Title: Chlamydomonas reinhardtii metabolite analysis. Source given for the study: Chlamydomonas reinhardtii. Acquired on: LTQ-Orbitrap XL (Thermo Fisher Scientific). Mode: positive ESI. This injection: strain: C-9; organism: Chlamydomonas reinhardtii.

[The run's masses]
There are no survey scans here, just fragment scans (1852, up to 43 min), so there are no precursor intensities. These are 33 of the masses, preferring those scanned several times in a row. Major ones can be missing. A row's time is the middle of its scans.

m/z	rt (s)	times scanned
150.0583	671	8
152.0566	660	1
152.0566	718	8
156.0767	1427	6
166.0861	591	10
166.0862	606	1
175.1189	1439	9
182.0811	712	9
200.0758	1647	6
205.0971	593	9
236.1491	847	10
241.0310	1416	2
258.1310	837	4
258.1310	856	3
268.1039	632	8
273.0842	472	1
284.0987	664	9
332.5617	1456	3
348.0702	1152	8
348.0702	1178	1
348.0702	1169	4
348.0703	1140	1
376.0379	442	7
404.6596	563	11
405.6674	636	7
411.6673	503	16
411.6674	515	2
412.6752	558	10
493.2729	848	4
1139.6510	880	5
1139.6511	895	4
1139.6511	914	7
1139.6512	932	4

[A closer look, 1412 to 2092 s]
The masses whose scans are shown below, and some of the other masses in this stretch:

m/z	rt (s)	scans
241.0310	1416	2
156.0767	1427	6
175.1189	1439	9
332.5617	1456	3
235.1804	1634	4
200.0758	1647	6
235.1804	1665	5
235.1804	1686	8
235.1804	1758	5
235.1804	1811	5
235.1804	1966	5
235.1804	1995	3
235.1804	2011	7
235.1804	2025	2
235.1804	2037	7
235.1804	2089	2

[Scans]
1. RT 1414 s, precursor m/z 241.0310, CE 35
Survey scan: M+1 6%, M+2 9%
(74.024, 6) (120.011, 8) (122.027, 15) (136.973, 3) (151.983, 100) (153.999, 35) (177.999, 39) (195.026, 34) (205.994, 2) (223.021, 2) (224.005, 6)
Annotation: [M+H]+, C6H12N2O4S2, NC(CSSCC(N)C(=O)O)C(=O)O, Cystine [level 2]. Class: Organic acids and derivatives > Carboxylic acids and derivatives.
Assigned peaks: m/z 224.005 C6H10NO4S2+ (NH3 lost); m/z 223.021 C6H11N2O3S2+ (H2O lost); m/z 205.994 C6H8NO3S2+ (H2O + NH3 lost); m/z 195.026 C5H11N2O2S2+ (CH2O2 lost); m/z 177.999 C5H8NO2S2+ (CH5NO2 lost); m/z 153.999 C3H8NO2S2+ (C3H5NO2 lost); m/z 151.983 C3H6NO2S2+ (C3H7NO2 lost); m/z 136.973 C3H5O2S2+; m/z 122.027 C3H8NO2S+; m/z 120.011 C3H6NO2S+; m/z 74.024 C2H4NO2+

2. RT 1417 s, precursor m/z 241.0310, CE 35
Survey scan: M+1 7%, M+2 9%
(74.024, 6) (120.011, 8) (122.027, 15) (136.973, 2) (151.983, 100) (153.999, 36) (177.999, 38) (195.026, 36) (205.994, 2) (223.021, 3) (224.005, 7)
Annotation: Putatively Cystine (C6H12N2O4S2, [M+H]+): NC(CSSCC(N)C(=O)O)C(=O)O. Belongs to Carboxylic acids and derivatives.
Assigned peaks: m/z 224.005 C6H10NO4S2+ (NH3 lost); m/z 223.021 C6H11N2O3S2+ (H2O lost); m/z 205.994 C6H8NO3S2+ (H2O + NH3 lost); m/z 195.026 C5H11N2O2S2+ (CH2O2 lost); m/z 177.999 C5H8NO2S2+ (CH5NO2 lost); m/z 153.999 C3H8NO2S2+ (C3H5NO2 lost); m/z 151.983 C3H6NO2S2+ (C3H7NO2 lost); m/z 136.973 C3H5O2S2+; m/z 122.027 C3H8NO2S+; m/z 120.011 C3H6NO2S+; m/z 74.024 C2H4NO2+

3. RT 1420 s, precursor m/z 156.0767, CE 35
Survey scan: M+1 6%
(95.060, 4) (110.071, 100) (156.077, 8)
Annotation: Best structure, with high confidence: histidine, NC(Cc1c[nH]cn1)C(=O)O (C6H9N3O2, [M+H]+). Class: Carboxylic acids and derivatives.
Chance of each structure for C6H9N3O2 [M+H]+: histidine, NC(Cc1c[nH]cn1)C(=O)O 0.92; something else 0.08
Assigned peaks: m/z 156.077 C6H10N3O2+ precursor; m/z 110.071 C5H8N3+ histidine immonium

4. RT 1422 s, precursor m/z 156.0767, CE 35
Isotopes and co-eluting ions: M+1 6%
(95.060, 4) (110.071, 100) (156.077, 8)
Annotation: Best structure, with high confidence: histidine, NC(Cc1c[nH]cn1)C(=O)O (C6H9N3O2, [M+H]+). Class: Carboxylic acids and derivatives.
Chance of each structure for C6H9N3O2 [M+H]+: histidine, NC(Cc1c[nH]cn1)C(=O)O 0.92; something else 0.08
Assigned peaks: m/z 156.077 C6H10N3O2+ precursor; m/z 110.071 C5H8N3+ histidine immonium

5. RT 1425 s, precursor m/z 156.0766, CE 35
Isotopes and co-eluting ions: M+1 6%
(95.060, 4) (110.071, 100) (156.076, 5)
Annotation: Best structure, with high confidence: histidine, NC(Cc1c[nH]cn1)C(=O)O (C6H9N3O2, [M+H]+). Class: Carboxylic acids and derivatives.
Chance of each structure for C6H9N3O2 [M+H]+: histidine, NC(Cc1c[nH]cn1)C(=O)O 0.92; something else 0.08
Assigned peaks: m/z 156.076 C6H10N3O2+ precursor; m/z 110.071 C5H8N3+ histidine immonium

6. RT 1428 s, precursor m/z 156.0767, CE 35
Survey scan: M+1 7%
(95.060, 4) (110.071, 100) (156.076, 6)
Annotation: Best structure, with high confidence: histidine, NC(Cc1c[nH]cn1)C(=O)O (C6H9N3O2, [M+H]+). Class: Carboxylic acids and derivatives.
Chance of each structure for C6H9N3O2 [M+H]+: histidine, NC(Cc1c[nH]cn1)C(=O)O 0.92; something else 0.08
Assigned peaks: m/z 156.076 C6H10N3O2+ precursor; m/z 110.071 C5H8N3+ histidine immonium

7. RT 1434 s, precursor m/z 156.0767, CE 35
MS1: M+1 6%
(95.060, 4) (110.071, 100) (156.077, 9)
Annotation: Best structure, with high confidence: histidine, NC(Cc1c[nH]cn1)C(=O)O (C6H9N3O2, [M+H]+). Class: Carboxylic acids and derivatives.
Chance of each structure for C6H9N3O2 [M+H]+: histidine, NC(Cc1c[nH]cn1)C(=O)O 0.92; something else 0.08
Assigned peaks: m/z 156.077 C6H10N3O2+ precursor; m/z 110.071 C5H8N3+ histidine immonium

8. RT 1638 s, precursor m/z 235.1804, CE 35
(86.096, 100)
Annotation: C14H23N2O+; most likely C14H22N2O as [M+H]+. No structure assigned.
Assigned peaks: m/z 86.096 C5H12N+

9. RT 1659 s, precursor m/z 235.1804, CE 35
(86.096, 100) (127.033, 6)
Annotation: C14H23N2O+; most likely C14H22N2O as [M+H]+. No structure assigned.
Assigned peaks: m/z 86.096 C5H12N+

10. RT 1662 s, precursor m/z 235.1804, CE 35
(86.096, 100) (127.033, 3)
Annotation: C14H23N2O+; most likely C14H22N2O as [M+H]+. No structure assigned.
Assigned peaks: m/z 86.096 C5H12N+

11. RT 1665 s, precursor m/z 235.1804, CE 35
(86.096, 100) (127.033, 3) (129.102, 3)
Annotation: C14H23N2O+; most likely C14H22N2O as [M+H]+. No structure assigned.
Assigned peaks: m/z 86.096 C5H12N+

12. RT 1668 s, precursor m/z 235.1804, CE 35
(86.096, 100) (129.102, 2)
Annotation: C14H23N2O+; most likely C14H22N2O as [M+H]+. No structure assigned.
Assigned peaks: m/z 86.096 C5H12N+

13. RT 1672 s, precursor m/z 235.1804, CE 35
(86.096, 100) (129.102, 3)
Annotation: C14H23N2O+; most likely C14H22N2O as [M+H]+. No structure assigned.
Assigned peaks: m/z 86.096 C5H12N+

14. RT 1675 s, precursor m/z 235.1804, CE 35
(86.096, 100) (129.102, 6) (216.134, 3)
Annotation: C14H23N2O+; most likely C14H22N2O as [M+H]+. No structure assigned.
Assigned peaks: m/z 129.102 C6H13N2O+; m/z 86.096 C5H12N+

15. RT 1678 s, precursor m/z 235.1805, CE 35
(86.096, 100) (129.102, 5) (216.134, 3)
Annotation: C14H23N2O+; most likely C14H22N2O as [M+H]+. No structure assigned.
Assigned peaks: m/z 129.102 C6H13N2O+; m/z 86.096 C5H12N+

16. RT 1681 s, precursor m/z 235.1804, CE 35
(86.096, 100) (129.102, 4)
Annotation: C14H23N2O+; most likely C14H22N2O as [M+H]+. No structure assigned.
Assigned peaks: m/z 86.096 C5H12N+

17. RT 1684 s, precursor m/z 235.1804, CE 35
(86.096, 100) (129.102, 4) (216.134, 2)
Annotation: C14H23N2O+; most likely C14H22N2O as [M+H]+. No structure assigned.
Assigned peaks: m/z 86.096 C5H12N+

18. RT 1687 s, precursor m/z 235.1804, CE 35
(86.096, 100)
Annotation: C14H23N2O+; most likely C14H22N2O as [M+H]+. No structure assigned.
Assigned peaks: m/z 86.096 C5H12N+

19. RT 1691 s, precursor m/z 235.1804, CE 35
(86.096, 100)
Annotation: C14H23N2O+; most likely C14H22N2O as [M+H]+. No structure assigned.
Assigned peaks: m/z 86.096 C5H12N+

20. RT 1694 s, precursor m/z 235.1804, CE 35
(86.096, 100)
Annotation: C14H23N2O+; most likely C14H22N2O as [M+H]+. No structure assigned.
Assigned peaks: m/z 86.096 C5H12N+

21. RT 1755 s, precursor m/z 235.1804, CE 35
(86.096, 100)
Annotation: C14H23N2O+; most likely C14H22N2O as [M+H]+. No structure assigned.
Assigned peaks: m/z 86.096 C5H12N+

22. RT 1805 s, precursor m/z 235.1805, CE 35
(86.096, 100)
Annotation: C14H23N2O+; most likely C14H22N2O as [M+H]+. No structure assigned.
Assigned peaks: m/z 86.096 C5H12N+

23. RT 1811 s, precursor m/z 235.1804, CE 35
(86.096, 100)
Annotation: C14H23N2O+; most likely C14H22N2O as [M+H]+. No structure assigned.
Assigned peaks: m/z 86.096 C5H12N+

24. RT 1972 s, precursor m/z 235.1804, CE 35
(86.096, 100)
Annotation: C14H23N2O+; most likely C14H22N2O as [M+H]+. No structure assigned.
Assigned peaks: m/z 86.096 C5H12N+

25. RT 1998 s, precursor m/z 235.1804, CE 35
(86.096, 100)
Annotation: C14H23N2O+; most likely C14H22N2O as [M+H]+. No structure assigned.
Assigned peaks: m/z 86.096 C5H12N+

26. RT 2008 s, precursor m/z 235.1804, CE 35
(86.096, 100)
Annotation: C14H23N2O+; most likely C14H22N2O as [M+H]+. No structure assigned.
Assigned peaks: m/z 86.096 C5H12N+

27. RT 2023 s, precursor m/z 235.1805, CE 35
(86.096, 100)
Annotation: C14H23N2O+; most likely C14H22N2O as [M+H]+. No structure assigned.
Assigned peaks: m/z 86.096 C5H12N+

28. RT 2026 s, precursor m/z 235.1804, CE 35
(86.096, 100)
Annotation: C14H23N2O+; most likely C14H22N2O as [M+H]+. No structure assigned.
Assigned peaks: m/z 86.096 C5H12N+

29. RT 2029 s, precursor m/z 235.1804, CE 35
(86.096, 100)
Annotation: C14H23N2O+; most likely C14H22N2O as [M+H]+. No structure assigned.
Assigned peaks: m/z 86.096 C5H12N+

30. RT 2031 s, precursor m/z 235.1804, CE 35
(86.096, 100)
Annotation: C14H23N2O+; most likely C14H22N2O as [M+H]+. No structure assigned.
Assigned peaks: m/z 86.096 C5H12N+

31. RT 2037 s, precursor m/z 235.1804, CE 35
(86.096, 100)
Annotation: C14H23N2O+; most likely C14H22N2O as [M+H]+. No structure assigned.
Assigned peaks: m/z 86.096 C5H12N+

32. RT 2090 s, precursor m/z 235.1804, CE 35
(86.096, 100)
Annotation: C14H23N2O+; most likely C14H22N2O as [M+H]+. No structure assigned.
Assigned peaks: m/z 86.096 C5H12N+

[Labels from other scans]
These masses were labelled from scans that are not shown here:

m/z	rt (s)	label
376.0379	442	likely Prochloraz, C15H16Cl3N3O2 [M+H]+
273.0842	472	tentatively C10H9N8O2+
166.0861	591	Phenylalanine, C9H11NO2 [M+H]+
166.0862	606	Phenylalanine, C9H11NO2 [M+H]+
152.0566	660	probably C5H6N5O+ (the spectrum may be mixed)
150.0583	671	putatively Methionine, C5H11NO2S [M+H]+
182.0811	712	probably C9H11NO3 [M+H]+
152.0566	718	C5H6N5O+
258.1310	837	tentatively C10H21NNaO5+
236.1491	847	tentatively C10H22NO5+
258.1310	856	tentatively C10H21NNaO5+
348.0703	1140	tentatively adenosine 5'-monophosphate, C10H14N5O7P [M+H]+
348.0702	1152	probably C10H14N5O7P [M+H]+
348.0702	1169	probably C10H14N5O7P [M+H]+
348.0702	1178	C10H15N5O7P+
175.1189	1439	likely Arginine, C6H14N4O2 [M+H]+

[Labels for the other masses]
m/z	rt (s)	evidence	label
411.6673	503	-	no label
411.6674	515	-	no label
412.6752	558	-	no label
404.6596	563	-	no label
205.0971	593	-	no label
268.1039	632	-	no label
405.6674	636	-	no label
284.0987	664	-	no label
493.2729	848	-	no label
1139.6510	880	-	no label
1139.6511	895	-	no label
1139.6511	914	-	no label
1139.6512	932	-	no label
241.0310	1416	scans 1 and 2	putatively Cystine, C6H12N2O4S2 [M+H]+
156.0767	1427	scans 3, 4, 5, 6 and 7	histidine, C6H9N3O2 [M+H]+
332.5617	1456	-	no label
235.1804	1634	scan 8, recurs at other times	probably C14H22N2O [M+H]+ (perhaps background, or a peak's tail)
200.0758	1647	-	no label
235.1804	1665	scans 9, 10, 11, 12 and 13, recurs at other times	probably C14H22N2O [M+H]+ (perhaps background, or a peak's tail)
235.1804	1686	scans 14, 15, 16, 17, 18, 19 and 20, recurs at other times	probably C14H22N2O [M+H]+ (perhaps background, or a peak's tail)
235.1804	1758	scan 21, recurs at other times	probably C14H22N2O [M+H]+ (perhaps background, or a peak's tail)
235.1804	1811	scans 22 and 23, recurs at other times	probably C14H22N2O [M+H]+ (perhaps background, or a peak's tail)
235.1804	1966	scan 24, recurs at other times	probably C14H22N2O [M+H]+ (perhaps background, or a peak's tail)
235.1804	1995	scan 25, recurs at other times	probably C14H22N2O [M+H]+ (perhaps background, or a peak's tail)
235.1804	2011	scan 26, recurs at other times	probably C14H22N2O [M+H]+ (perhaps background, or a peak's tail)
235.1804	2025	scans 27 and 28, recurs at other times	probably C14H22N2O [M+H]+ (perhaps background, or a peak's tail)
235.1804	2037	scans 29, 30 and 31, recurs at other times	probably C14H22N2O [M+H]+ (perhaps background, or a peak's tail)
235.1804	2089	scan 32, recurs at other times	probably C14H22N2O [M+H]+ (perhaps background, or a peak's tail)